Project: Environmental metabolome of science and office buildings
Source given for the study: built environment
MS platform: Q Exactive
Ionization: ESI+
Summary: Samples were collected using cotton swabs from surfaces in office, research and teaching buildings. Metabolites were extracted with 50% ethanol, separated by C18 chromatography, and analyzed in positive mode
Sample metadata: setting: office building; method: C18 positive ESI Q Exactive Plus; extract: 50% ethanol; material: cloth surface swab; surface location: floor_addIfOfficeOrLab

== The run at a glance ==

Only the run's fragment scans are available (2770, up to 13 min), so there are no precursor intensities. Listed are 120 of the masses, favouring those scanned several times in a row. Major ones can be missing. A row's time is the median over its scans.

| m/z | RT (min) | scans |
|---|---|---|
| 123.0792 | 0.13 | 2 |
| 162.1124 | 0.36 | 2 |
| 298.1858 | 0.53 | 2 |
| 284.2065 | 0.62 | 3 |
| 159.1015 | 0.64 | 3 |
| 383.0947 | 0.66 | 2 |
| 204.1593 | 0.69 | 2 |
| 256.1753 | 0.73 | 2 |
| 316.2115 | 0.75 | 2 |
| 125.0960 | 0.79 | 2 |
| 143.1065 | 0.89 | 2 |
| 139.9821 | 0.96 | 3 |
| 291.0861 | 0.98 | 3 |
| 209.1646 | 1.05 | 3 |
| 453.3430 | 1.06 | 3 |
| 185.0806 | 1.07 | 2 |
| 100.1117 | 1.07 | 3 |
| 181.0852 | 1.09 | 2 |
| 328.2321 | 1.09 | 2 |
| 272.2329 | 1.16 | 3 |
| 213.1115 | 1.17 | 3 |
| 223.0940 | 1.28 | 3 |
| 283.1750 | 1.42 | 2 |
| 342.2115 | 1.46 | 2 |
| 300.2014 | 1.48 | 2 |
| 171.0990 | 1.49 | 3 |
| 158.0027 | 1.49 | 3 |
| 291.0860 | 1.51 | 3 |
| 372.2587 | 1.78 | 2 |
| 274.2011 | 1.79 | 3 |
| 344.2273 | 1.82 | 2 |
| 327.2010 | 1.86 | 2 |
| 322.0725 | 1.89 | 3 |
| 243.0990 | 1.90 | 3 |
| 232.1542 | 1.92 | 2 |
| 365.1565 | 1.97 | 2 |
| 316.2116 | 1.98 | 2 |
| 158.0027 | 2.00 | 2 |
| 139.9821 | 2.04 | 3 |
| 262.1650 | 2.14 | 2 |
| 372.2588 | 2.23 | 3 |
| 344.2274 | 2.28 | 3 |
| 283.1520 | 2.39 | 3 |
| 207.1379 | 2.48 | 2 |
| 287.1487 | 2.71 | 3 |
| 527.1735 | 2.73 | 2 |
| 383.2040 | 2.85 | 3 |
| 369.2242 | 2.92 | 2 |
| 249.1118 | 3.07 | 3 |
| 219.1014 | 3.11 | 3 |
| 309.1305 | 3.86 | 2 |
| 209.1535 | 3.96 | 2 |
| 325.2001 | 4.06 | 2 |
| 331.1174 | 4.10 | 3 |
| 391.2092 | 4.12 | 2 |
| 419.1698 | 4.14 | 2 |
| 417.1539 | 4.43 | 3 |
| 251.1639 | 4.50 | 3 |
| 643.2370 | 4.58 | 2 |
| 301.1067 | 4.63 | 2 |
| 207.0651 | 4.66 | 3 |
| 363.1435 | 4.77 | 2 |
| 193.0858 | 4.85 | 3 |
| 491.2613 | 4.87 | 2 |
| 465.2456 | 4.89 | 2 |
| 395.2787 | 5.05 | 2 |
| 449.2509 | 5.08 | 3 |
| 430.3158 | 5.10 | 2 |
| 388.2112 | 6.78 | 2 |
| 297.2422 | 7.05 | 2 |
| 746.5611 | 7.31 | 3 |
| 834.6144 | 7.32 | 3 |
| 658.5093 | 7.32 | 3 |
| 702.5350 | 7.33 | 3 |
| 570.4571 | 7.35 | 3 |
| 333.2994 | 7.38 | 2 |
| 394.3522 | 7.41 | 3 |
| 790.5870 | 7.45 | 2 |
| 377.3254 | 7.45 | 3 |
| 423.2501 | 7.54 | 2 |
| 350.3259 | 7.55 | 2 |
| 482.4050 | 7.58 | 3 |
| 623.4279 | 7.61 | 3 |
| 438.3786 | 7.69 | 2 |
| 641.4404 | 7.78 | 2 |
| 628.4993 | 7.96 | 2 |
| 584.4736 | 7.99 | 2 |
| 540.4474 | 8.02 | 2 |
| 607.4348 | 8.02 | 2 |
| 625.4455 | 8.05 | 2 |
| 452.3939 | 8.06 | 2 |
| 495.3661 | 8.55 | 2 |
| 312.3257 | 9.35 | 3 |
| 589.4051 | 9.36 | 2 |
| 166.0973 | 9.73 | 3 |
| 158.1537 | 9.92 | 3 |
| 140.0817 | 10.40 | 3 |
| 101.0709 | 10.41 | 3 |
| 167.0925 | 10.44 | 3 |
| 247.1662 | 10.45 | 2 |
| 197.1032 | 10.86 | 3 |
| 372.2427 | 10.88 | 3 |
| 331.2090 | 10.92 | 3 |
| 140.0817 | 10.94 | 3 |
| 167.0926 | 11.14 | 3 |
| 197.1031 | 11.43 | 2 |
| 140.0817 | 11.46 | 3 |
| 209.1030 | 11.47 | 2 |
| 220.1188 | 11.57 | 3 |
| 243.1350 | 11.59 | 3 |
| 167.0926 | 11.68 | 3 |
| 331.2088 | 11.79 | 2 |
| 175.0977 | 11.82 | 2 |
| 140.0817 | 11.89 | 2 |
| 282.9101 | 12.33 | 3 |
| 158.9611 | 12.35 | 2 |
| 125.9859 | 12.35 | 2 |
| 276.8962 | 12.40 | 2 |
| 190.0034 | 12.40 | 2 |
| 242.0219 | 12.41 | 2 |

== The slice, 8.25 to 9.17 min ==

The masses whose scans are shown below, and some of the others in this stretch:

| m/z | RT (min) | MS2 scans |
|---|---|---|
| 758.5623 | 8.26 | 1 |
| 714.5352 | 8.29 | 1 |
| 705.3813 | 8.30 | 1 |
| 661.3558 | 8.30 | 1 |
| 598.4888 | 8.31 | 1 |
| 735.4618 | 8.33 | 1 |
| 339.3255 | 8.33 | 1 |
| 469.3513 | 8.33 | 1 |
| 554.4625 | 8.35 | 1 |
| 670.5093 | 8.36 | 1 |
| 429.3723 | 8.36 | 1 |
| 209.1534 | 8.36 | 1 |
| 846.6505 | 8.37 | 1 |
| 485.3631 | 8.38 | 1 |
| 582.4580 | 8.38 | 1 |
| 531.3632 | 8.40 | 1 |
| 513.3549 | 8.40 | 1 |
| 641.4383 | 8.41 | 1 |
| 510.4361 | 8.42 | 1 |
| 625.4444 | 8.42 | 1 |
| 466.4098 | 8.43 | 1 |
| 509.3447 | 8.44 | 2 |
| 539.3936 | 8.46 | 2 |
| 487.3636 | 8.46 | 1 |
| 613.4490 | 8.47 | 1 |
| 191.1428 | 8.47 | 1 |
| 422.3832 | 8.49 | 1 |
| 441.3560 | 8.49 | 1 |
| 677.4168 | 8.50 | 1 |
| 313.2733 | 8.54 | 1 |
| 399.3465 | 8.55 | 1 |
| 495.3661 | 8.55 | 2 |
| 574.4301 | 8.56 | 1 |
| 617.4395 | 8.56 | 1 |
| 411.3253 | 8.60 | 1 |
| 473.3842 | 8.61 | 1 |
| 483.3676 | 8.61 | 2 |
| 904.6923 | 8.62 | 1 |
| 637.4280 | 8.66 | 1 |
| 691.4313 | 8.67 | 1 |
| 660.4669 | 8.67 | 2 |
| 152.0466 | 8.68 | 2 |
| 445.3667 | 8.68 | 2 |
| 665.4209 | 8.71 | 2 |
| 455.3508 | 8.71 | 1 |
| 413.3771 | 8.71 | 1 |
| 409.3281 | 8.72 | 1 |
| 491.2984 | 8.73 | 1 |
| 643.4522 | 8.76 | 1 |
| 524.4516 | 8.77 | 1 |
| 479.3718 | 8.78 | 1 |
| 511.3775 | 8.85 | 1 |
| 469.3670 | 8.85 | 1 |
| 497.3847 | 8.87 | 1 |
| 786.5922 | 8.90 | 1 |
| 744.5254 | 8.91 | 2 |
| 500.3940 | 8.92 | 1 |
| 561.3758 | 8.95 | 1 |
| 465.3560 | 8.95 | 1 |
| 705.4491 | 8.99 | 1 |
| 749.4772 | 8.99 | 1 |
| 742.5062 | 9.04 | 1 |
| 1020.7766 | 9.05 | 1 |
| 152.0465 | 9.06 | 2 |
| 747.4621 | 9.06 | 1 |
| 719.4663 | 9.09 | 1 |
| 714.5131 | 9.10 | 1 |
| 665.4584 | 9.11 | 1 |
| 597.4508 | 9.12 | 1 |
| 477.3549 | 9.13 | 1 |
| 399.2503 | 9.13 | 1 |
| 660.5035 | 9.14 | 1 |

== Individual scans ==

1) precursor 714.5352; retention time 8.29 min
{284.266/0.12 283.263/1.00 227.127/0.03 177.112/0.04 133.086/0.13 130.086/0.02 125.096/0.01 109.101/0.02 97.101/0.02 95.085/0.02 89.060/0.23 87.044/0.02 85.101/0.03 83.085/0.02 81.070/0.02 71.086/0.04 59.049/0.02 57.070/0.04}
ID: Tentatively CCCCCCCCCCCCCCCC(=O)OCCOCCOCCOCCOCCOCCOCCOCCOCCOCCO or a related isomer (C36H72O12, [M+NH4]+).
Peaks:
283.263 = C18H35O2+
177.112 = C8H17O4+
133.086 = C6H13O3+
89.060 = C4H9O2+

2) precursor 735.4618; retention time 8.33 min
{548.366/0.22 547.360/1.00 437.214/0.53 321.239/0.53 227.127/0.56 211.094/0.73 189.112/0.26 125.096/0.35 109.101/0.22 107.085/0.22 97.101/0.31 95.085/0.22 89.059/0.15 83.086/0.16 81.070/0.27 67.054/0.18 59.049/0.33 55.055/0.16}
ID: Comes out with scan 1, and the two masses fit one molecule, C36H72O12, as [M+NH4]+ there and [M+K]+ here. From this scan alone: Tentative composition C39H68NaO11+.
Peaks:
437.214 = C21H34NaO8+
321.239 = C18H34NaO3+
227.127 = C12H19O4+
211.094 = C9H16NaO4+
189.112 = C9H17O4+
125.096 = C8H13O+
109.101 = C8H13+
107.085 = C8H11+
97.101 = C7H13+
95.085 = C7H11+
83.086 = C6H11+
81.070 = C6H9+
67.054 = C5H7+
59.049 = C3H7O+
55.055 = C4H7+

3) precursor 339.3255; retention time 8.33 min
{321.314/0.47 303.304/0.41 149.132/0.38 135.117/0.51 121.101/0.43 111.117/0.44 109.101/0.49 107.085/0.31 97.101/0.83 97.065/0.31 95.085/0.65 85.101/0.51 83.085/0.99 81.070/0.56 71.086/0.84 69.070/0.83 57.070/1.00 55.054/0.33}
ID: Ion C22H43O2+, likely [M+H-H2O]+ of C22H44O3; structure open.
Peaks:
321.314 = C22H41O+
303.304 = C22H39+
149.132 = C11H17+
135.117 = C10H15+
121.101 = C9H13+
111.117 = C8H15+
109.101 = C8H13+
107.085 = C8H11+
97.101 = C7H13+
97.065 = C6H9O+
95.085 = C7H11+
85.101 = C6H13+
83.085 = C6H11+
81.070 = C6H9+
71.086 = C5H11+
69.070 = C5H9+
57.070 = C4H9+
55.054 = C4H7+

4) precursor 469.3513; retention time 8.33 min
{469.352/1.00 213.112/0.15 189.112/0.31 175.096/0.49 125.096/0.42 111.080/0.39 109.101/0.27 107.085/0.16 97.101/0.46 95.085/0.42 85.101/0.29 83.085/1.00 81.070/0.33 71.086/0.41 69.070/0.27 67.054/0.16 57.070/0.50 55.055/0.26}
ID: Tentative composition C27H49O6+.
Peaks:
469.352 = C27H49O6+ (precursor)
213.112 = C11H17O4+
189.112 = C9H17O4+
175.096 = C8H15O4+
125.096 = C8H13O+
111.080 = C7H11O+
109.101 = C8H13+
107.085 = C8H11+
97.101 = C7H13+
95.085 = C7H11+
85.101 = C6H13+
83.085 = C6H11+
81.070 = C6H9+
71.086 = C5H11+
69.070 = C5H9+
67.054 = C5H7+
57.070 = C4H9+
55.055 = C4H7+

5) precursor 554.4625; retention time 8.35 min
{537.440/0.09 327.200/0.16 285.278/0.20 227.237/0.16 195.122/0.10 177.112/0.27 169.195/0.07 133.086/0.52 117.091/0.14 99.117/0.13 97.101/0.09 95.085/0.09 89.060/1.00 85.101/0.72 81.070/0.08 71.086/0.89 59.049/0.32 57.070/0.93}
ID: Tentatively CCCCCCCCCCCCCCCOCCOCCOCCOCCOCCOCCOCCO or a related isomer (C29H60O8, [M+NH4]+). Likely class: Organooxygen compounds.
Peaks:
327.200 = C14H31O8+
285.278 = C18H37O2+
227.237 = C15H31O+
195.122 = C8H19O5+
169.195 = C12H25+
117.091 = C6H13O2+
99.117 = C7H15+
97.101 = C7H13+
95.085 = C7H11+
85.101 = C6H13+
81.070 = C6H9+
71.086 = C5H11+
59.049 = C3H7O+
57.070 = C4H9+

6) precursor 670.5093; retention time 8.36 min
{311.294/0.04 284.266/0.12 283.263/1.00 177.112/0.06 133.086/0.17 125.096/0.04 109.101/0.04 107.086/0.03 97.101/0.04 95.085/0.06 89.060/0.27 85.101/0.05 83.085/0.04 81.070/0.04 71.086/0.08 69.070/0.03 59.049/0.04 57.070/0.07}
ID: [M+NH4]+ of C34H68O11; probably CCCCCCCCCCCCCCCC(=O)OCCOCCOCCOCCOCCOCCOCCOCCOCCO or a near isomer.
Peaks:
311.294 = C20H39O2+
283.263 = C18H35O2+
177.112 = C8H17O4+
133.086 = C6H13O3+
95.085 = C7H11+
89.060 = C4H9O2+
85.101 = C6H13+
81.070 = C6H9+
71.086 = C5H11+
59.049 = C3H7O+
57.070 = C4H9+

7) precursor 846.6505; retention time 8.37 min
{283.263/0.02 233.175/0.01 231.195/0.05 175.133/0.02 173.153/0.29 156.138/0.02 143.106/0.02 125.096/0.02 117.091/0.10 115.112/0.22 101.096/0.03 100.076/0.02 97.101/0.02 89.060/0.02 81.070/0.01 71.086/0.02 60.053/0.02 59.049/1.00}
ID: Ion C43H92NO14+, likely [M+NH4]+ of C43H88O14; structure open. This scan alone may not settle the call.
Peaks:
231.195 = C13H27O3+
173.153 = C10H21O2+
117.091 = C6H13O2+
115.112 = C7H15O+
59.049 = C3H7O+
Ranked candidates for C43H88O14 [M+NH4]+:
CCCCCCCCCCCCOCC(C)OCC(C)OCC(C)OCC(C)OCC(C)OCCOCCOCCOCCOCCOCCOCCOCCO (in silico): 10%
not listed: 90%

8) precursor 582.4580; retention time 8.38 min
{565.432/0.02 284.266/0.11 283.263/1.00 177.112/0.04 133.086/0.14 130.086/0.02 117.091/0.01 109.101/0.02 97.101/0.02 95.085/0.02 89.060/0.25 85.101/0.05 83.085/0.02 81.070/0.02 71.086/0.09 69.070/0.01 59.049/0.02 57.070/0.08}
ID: [M+NH4]+ of C30H60O9; probably CCCCCCCCCCCCCCCC(=O)OCCOCCOCCOCCOCCOCCOCCO or a near isomer.
Peaks:
283.263 = C18H35O2+
177.112 = C8H17O4+
133.086 = C6H13O3+
89.060 = C4H9O2+
85.101 = C6H13+
71.086 = C5H11+
57.070 = C4H9+

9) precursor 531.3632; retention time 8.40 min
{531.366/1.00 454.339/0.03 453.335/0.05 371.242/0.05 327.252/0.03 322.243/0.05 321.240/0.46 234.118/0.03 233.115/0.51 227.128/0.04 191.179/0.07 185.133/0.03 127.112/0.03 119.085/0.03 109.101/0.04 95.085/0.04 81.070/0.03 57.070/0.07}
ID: Low-mass fragments fit 127.112 C8H15O+, 119.085 C9H11+, 109.101 C8H13+, 95.085 C7H11+, 81.070 C6H9+, 57.070 C4H9+. No confident formula. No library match.

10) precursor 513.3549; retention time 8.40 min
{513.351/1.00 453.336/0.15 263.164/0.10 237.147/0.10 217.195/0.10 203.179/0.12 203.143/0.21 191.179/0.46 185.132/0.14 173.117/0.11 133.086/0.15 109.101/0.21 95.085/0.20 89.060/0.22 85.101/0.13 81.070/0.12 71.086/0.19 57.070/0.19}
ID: Low-mass fragments fit 173.117 C9H17O3+, 133.086 C6H13O3+, 109.101 C8H13+, 95.085 C7H11+, 89.060 C4H9O2+, 85.101 C6H13+, 81.070 C6H9+, 71.086 C5H11+, 57.070 C4H9+. Commonly read as 133.086 (polyethylene glycol unit), 89.060 (polyethylene glycol unit), though other structures fit. No confident formula. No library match. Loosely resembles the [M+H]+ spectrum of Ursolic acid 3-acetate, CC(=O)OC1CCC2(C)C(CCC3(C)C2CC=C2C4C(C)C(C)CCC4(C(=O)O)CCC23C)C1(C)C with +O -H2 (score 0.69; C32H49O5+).

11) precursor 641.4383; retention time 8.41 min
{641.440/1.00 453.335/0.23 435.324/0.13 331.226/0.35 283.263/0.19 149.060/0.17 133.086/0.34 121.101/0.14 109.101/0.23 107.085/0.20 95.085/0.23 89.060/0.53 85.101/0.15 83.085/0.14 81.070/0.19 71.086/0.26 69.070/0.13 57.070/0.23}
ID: Tentative composition C37H62NaO7+.
Peaks:
641.440 = C37H62NaO7+ (precursor)
435.324 = C28H44NaO2+
331.226 = C21H31O3+
283.263 = C18H35O2+
149.060 = C9H9O2+
121.101 = C9H13+
109.101 = C8H13+
107.085 = C8H11+
95.085 = C7H11+
85.101 = C6H13+
83.085 = C6H11+
81.070 = C6H9+
71.086 = C5H11+
69.070 = C5H9+
57.070 = C4H9+

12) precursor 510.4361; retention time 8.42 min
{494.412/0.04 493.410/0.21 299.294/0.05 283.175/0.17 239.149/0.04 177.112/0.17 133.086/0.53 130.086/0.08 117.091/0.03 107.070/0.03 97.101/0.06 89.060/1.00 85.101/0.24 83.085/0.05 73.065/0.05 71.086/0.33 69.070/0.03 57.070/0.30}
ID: Tentatively CCCCCCCCCCCCCCCOCCOCCOCCOCCOCCOCCO or a related isomer (C27H56O7, [M+NH4]+).
Peaks:
493.410 = C27H57O7+
283.175 = C12H27O7+
97.101 = C7H13+
85.101 = C6H13+
83.085 = C6H11+
73.065 = C4H9O+
71.086 = C5H11+
57.070 = C4H9+

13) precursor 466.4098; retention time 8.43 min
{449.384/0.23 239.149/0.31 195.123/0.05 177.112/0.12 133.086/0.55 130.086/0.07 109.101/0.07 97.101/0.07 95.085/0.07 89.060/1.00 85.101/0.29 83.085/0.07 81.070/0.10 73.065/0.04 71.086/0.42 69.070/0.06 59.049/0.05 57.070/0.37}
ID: Tentatively CCCCCCCCCCCCCCCOCCOCCOCCOCCOCCO or a related isomer (C25H52O6, [M+NH4]+).
Peaks:
449.384 = C25H53O6+
239.149 = C10H23O6+
195.123 = C8H19O5+
109.101 = C8H13+
97.101 = C7H13+
95.085 = C7H11+
85.101 = C6H13+
83.085 = C6H11+
81.070 = C6H9+
73.065 = C4H9O+
71.086 = C5H11+
69.070 = C5H9+
59.049 = C3H7O+
57.070 = C4H9+

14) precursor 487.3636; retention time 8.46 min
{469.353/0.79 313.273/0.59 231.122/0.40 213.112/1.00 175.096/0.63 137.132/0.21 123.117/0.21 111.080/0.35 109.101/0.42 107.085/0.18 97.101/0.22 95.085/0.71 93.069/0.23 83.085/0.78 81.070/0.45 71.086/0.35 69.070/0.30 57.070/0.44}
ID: Tentative composition C27H51O7+.
Peaks:
469.353 = C27H49O6+
313.273 = C19H37O3+
231.122 = C11H19O5+
213.112 = C11H17O4+
175.096 = C8H15O4+
137.132 = C10H17+
123.117 = C9H15+
111.080 = C7H11O+
109.101 = C8H13+
107.085 = C8H11+
97.101 = C7H13+
95.085 = C7H11+
93.069 = C7H9+
83.085 = C6H11+
81.070 = C6H9+
71.086 = C5H11+
69.070 = C5H9+
57.070 = C4H9+

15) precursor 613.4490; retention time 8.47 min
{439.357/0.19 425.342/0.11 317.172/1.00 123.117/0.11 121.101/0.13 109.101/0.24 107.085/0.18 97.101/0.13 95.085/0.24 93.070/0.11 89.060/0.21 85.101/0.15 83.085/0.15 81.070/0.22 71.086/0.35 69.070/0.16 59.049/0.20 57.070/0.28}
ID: Low-mass fragments fit 123.117 C9H15+, 121.101 C9H13+, 109.101 C8H13+, 107.085 C8H11+, 97.101 C7H13+, 95.085 C7H11+, 93.070 C7H9+, 89.060 C4H9O2+, 85.101 C6H13+, 83.085 C6H11+, 81.070 C6H9+, 71.086 C5H11+, 69.070 C5H9+, 59.049 C3H7O+, 57.070 C4H9+. Commonly read as 89.060 (polyethylene glycol unit), though other structures fit. No confident formula. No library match.

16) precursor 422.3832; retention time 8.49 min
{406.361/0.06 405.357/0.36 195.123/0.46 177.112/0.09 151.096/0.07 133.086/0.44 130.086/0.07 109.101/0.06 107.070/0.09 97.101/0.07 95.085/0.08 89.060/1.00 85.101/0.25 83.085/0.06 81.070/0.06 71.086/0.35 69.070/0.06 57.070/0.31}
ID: Tentatively 2-[2-[2-(2-pentadecoxyethoxy)ethoxy]ethoxy]ethanol, CCCCCCCCCCCCCCCOCCOCCOCCOCCO or a related isomer (C23H48O5, [M+NH4]+).
Peaks:
405.357 = C23H49O5+
195.123 = C8H19O5+
151.096 = C6H15O4+
109.101 = C8H13+
107.070 = C4H11O3+
97.101 = C7H13+
95.085 = C7H11+
85.101 = C6H13+
83.085 = C6H11+
81.070 = C6H9+
71.086 = C5H11+
69.070 = C5H9+
57.070 = C4H9+

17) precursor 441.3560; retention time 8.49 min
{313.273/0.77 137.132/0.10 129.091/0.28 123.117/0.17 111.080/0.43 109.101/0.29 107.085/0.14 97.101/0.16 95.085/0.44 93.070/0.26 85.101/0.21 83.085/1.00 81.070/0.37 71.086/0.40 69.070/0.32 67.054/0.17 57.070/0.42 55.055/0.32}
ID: Formula candidates: C26H49O5+ 0.58. Top candidate: [M+H]+ of C26H48O5. Under C26H49O5+: assigned ions: 313.273 C19H37O3+, 137.132 C10H17+, 129.091 C7H13O2+, 123.117 C9H15+, 111.080 C7H11O+, 109.101 C8H13+, 107.085 C8H11+, 97.101 C7H13+, 95.085 C7H11+, 93.070 C7H9+, 85.101 C6H13+, 83.085 C6H11+, 81.070 C6H9+, 71.086 C5H11+, 69.070 C5H9+, 67.054 C5H7+, 57.070 C4H9+, 55.055 C4H7+. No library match.

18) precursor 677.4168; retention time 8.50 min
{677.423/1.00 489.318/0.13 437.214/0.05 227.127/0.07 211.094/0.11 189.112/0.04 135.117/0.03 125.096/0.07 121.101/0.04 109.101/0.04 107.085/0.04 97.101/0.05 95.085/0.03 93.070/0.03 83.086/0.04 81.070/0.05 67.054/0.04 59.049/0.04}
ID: Low-mass fragments fit 135.117 C10H15+, 125.096 C8H13O+, 121.101 C9H13+, 109.101 C8H13+, 107.085 C8H11+, 97.101 C7H13+, 95.085 C7H11+, 93.070 C7H9+, 83.086 C6H11+, 81.070 C6H9+, 67.054 C5H7+, 59.049 C3H7O+. No confident formula. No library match.

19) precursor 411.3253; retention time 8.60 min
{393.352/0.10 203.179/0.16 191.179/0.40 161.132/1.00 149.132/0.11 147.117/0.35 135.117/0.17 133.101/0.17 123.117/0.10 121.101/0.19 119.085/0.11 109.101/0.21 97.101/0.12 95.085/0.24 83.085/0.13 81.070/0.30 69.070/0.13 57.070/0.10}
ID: Tentative composition C28H43O2+.
Peaks:
203.179 = C15H23+
191.179 = C14H23+
161.132 = C12H17+
149.132 = C11H17+
147.117 = C11H15+
135.117 = C10H15+
133.101 = C10H13+
123.117 = C9H15+
121.101 = C9H13+
119.085 = C9H11+
109.101 = C8H13+
97.101 = C7H13+
95.085 = C7H11+
83.085 = C6H11+
81.070 = C6H9+
69.070 = C5H9+
57.070 = C4H9+

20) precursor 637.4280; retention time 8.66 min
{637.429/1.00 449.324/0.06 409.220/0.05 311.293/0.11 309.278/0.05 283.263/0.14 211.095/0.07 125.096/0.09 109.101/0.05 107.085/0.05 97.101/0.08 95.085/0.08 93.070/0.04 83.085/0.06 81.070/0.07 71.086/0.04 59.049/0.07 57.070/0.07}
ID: Ion C34H62NaO9+, likely [M+Na]+ of C34H62O9; structure open. Likely class: Fatty Acyls.
Peaks:
637.429 = C34H62NaO9+ (precursor)
449.324 = C25H46NaO5+
409.220 = C20H34NaO7+
311.293 = C20H39O2+
309.278 = C20H37O2+
283.263 = C18H35O2+
211.095 = C9H16NaO4+
125.096 = C8H13O+
109.101 = C8H13+
107.085 = C8H11+
97.101 = C7H13+
95.085 = C7H11+
93.070 = C7H9+
83.085 = C6H11+
81.070 = C6H9+
71.086 = C5H11+
59.049 = C3H7O+
57.070 = C4H9+

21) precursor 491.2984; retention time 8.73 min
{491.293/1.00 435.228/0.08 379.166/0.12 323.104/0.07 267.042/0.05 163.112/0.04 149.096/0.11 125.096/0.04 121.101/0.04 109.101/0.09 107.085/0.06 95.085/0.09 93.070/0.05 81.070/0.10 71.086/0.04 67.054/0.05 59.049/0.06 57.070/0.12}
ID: Low-mass fragments fit 163.112 C11H15O+, 149.096 C10H13O+, 125.096 C8H13O+, 121.101 C9H13+, 109.101 C8H13+, 107.085 C8H11+, 95.085 C7H11+, 93.070 C7H9+, 81.070 C6H9+, 71.086 C5H11+, 67.054 C5H7+, 59.049 C3H7O+, 57.070 C4H9+. No confident formula. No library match.

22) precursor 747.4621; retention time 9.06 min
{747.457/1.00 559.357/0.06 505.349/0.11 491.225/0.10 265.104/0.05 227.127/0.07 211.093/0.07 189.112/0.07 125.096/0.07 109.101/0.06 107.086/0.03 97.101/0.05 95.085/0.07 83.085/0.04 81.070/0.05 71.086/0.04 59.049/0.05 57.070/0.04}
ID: Low-mass fragments fit 125.096 C8H13O+, 109.101 C8H13+, 107.086 C8H11+, 97.101 C7H13+, 95.085 C7H11+, 83.085 C6H11+, 81.070 C6H9+, 71.086 C5H11+, 59.049 C3H7O+, 57.070 C4H9+. No confident formula. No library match.

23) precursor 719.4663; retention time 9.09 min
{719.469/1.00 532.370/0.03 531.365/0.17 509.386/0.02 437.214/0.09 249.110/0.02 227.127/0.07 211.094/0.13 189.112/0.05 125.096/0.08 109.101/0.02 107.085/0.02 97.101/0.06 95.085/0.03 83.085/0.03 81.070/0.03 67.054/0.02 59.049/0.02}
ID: Low-mass fragments fit 125.096 C8H13O+, 109.101 C8H13+, 107.085 C8H11+, 97.101 C7H13+, 95.085 C7H11+, 83.085 C6H11+, 81.070 C6H9+, 67.054 C5H7+, 59.049 C3H7O+. No confident formula. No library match.

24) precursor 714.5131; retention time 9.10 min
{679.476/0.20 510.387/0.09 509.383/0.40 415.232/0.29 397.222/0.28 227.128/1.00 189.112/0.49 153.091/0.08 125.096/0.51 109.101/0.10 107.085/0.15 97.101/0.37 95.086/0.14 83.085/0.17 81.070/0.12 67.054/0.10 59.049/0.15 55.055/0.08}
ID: Tentative composition C39H72NO10+.
Peaks:
679.476 = C39H67O9+
509.383 = C30H53O6+
415.232 = C21H35O8+
397.222 = C21H33O7+
227.128 = C12H19O4+
189.112 = C9H17O4+
153.091 = C9H13O2+
125.096 = C8H13O+
109.101 = C8H13+
107.085 = C8H11+
97.101 = C7H13+
95.086 = C7H11+
83.085 = C6H11+
81.070 = C6H9+
67.054 = C5H7+
59.049 = C3H7O+
55.055 = C4H7+

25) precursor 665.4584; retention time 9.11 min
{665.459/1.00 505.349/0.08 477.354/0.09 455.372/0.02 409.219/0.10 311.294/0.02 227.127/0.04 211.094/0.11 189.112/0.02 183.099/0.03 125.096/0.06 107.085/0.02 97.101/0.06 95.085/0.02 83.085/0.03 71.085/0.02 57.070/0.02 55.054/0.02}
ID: Tentative composition C36H66NaO9+.
Peaks:
665.459 = C36H66NaO9+ (precursor)
505.349 = C28H50NaO6+
477.354 = C27H50NaO5+
455.372 = C27H51O5+
409.219 = C20H34NaO7+
311.294 = C20H39O2+
227.127 = C12H19O4+
211.094 = C9H16NaO4+
189.112 = C9H17O4+
183.099 = C8H16NaO3+
125.096 = C8H13O+
107.085 = C8H11+
97.101 = C7H13+
95.085 = C7H11+
83.085 = C6H11+
71.085 = C5H11+
57.070 = C4H9+
55.054 = C4H7+

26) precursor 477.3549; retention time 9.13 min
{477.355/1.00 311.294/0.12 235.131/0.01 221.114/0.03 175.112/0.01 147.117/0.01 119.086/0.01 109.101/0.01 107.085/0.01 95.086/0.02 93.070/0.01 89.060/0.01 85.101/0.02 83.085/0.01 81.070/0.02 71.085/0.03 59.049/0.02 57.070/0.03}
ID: Ion C27H50NaO5+, likely [M+Na]+ of C27H50O5; structure open.
Peaks:
477.355 = C27H50NaO5+ (precursor)
311.294 = C20H39O2+
235.131 = C12H20NaO3+
221.114 = C11H18NaO3+
175.112 = C12H15O+
147.117 = C11H15+
119.086 = C9H11+
109.101 = C8H13+
107.085 = C8H11+
95.086 = C7H11+
93.070 = C7H9+
85.101 = C6H13+
83.085 = C6H11+
81.070 = C6H9+
71.085 = C5H11+
59.049 = C3H7O+
57.070 = C4H9+

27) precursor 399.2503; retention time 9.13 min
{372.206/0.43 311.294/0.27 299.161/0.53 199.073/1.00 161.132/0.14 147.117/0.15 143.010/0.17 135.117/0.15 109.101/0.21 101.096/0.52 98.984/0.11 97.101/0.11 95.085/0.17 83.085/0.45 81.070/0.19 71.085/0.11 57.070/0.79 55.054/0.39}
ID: Likely Tri(butoxyethyl)phosphate, CCCCOCCOP(=O)(OCCOCCCC)OCCOCCCC (C18H39O7P, [M+H]+).
Peaks:
299.161 = C12H28O6P+ (*OP(=O)(OCCOCCCC)OCCOCCCC)
199.073 = C6H16O5P+
161.132 = C12H17+
147.117 = C11H15+
143.010 = C2H8O5P+
135.117 = C10H15+
109.101 = C8H13+
101.096 = C6H13O+ (*CCOCCCC)
98.984 = H4O4P+
97.101 = C7H13+
95.085 = C7H11+
83.085 = C6H11+
81.070 = C6H9+
71.085 = C5H11+
57.070 = C4H9+ (*CCCC)
55.054 = C4H7+
Ranked candidates for C18H39O7P [M+H]+:
Tri(butoxyethyl)phosphate, CCCCOCCOP(=O)(OCCOCCCC)OCCOCCCC: 80%
tris[2-(2-methylpropoxy)ethyl] phosphate, CC(C)COCCOP(=O)(OCCOCC(C)C)OCCOCC(C)C: 4%
not listed: 16%

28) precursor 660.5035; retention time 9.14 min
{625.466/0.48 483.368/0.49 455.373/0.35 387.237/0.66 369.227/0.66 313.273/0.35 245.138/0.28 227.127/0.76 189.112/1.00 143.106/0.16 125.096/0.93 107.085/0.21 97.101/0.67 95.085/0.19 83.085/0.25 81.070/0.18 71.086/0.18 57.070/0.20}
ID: Tentative composition C36H70NO9+.
Peaks:
625.466 = C36H65O8+
483.368 = C28H51O6+
455.373 = C27H51O5+
387.237 = C20H35O7+
313.273 = C19H37O3+
245.138 = C12H21O5+
227.127 = C12H19O4+
189.112 = C9H17O4+
143.106 = C8H15O2+
125.096 = C8H13O+
107.085 = C8H11+
97.101 = C7H13+
95.085 = C7H11+
83.085 = C6H11+
81.070 = C6H9+
71.086 = C5H11+
57.070 = C4H9+

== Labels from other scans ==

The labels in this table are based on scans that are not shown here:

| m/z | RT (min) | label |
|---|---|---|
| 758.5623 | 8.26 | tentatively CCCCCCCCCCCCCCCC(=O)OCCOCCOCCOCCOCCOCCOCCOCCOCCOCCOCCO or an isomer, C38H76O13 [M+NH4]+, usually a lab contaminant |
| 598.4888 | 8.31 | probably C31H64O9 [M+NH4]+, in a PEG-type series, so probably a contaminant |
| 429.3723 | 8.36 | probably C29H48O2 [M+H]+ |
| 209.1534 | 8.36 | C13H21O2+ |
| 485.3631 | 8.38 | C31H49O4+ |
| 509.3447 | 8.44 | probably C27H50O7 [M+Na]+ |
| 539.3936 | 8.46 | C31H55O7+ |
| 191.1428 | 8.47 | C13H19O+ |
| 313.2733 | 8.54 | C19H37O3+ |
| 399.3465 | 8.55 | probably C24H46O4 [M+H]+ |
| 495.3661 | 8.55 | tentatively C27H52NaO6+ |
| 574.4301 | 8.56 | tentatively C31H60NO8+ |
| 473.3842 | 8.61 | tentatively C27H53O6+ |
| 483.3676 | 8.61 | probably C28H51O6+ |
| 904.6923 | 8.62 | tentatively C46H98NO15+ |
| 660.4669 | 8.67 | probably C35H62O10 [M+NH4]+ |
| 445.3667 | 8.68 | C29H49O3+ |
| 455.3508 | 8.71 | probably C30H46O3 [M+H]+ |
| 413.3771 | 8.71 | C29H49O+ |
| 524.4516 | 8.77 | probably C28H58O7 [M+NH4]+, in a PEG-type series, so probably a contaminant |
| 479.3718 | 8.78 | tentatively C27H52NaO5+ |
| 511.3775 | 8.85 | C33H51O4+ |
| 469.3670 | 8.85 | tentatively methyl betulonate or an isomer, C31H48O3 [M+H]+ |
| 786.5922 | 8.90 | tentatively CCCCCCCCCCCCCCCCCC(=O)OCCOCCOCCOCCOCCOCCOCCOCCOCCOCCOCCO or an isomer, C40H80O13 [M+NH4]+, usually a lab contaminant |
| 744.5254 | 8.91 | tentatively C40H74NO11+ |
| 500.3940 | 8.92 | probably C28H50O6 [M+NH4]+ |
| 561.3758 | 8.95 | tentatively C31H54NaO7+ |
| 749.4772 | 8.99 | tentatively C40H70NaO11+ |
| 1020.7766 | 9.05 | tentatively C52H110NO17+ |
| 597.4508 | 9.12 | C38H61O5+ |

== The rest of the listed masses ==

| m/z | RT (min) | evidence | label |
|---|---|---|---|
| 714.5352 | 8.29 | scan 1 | tentatively CCCCCCCCCCCCCCCC(=O)OCCOCCOCCOCCOCCOCCOCCOCCOCCOCCO or an isomer, C36H72O12 [M+NH4]+, usually a lab contaminant |
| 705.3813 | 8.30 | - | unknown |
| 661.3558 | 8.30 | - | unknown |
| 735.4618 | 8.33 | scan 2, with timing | tentatively C39H68NaO11+, though it may just be [M+K]+ of the molecule that gives 714.5352 (C36H72O12), usually a lab contaminant |
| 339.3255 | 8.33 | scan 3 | probably C22H44O3 [M+H-H2O]+ |
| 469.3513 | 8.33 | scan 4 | tentatively C27H49O6+ |
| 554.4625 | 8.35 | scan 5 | tentatively CCCCCCCCCCCCCCCOCCOCCOCCOCCOCCOCCOCCO or an isomer, C29H60O8 [M+NH4]+, usually a lab contaminant |
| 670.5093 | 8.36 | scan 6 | likely CCCCCCCCCCCCCCCC(=O)OCCOCCOCCOCCOCCOCCOCCOCCOCCO or an isomer, C34H68O11 [M+NH4]+, usually a lab contaminant |
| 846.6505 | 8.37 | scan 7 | probably C43H88O14 [M+NH4]+ |
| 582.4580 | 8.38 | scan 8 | likely CCCCCCCCCCCCCCCC(=O)OCCOCCOCCOCCOCCOCCOCCO or an isomer, C30H60O9 [M+NH4]+, usually a lab contaminant |
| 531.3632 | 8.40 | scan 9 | unknown |
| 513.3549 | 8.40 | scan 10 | unknown |
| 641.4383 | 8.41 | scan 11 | tentatively C37H62NaO7+ |
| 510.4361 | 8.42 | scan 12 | tentatively CCCCCCCCCCCCCCCOCCOCCOCCOCCOCCOCCO or an isomer, C27H56O7 [M+NH4]+, usually a lab contaminant |
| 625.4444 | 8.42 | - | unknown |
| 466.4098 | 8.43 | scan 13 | tentatively CCCCCCCCCCCCCCCOCCOCCOCCOCCOCCO or an isomer, C25H52O6 [M+NH4]+, usually a lab contaminant |
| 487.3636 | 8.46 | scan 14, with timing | probably [M+H]+ of the molecule that gives 509.3447 (C27H50O7) |
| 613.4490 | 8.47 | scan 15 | unknown |
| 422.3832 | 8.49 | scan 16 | tentatively 2-[2-[2-(2-pentadecoxyethoxy)ethoxy]ethoxy]ethanol or an isomer, C23H48O5 [M+NH4]+, usually a lab contaminant |
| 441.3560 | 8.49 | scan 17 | unknown |
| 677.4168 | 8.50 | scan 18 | unknown |
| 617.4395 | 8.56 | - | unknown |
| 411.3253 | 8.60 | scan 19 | tentatively C28H43O2+ |
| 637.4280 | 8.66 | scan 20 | probably C34H62O9 [M+Na]+ |
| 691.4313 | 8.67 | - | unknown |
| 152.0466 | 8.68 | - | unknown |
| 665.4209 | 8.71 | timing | probably [M+Na]+ of the molecule that gives 660.4669 (C35H62O10) |
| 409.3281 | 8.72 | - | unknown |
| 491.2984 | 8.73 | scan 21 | unknown |
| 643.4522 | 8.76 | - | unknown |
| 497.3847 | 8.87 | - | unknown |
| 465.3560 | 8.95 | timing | probably [M+H-H2O]+ of the molecule that gives 500.3940 (C28H50O6) |
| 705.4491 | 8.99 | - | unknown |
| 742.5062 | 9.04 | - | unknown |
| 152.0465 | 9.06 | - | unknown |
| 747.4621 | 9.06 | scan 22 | unknown |
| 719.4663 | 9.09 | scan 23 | unknown |
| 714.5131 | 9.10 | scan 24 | tentatively C39H72NO10+ |
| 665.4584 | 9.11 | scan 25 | tentatively C36H66NaO9+ |
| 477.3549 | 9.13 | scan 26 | probably C27H50O5 [M+Na]+ |
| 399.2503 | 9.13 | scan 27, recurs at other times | likely Tri(butoxyethyl)phosphate, C18H39O7P [M+H]+, usually a lab contaminant (perhaps background, or a peak's tail) |
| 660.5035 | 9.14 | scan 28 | tentatively C36H70NO9+ |

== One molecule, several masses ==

- At 8.44 min, 2 masses probably come from one molecule, C27H50O7: 509.3447 [M+Na]+ and 487.3636 [M+H]+.
- At 8.67 min, 2 masses probably come from one molecule, C35H62O10: 660.4669 [M+NH4]+ and 665.4209 [M+Na]+.
- At 8.92 min, 2 masses probably come from one molecule, C28H50O6: 500.3940 [M+NH4]+ and 465.3560 [M+H-H2O]+.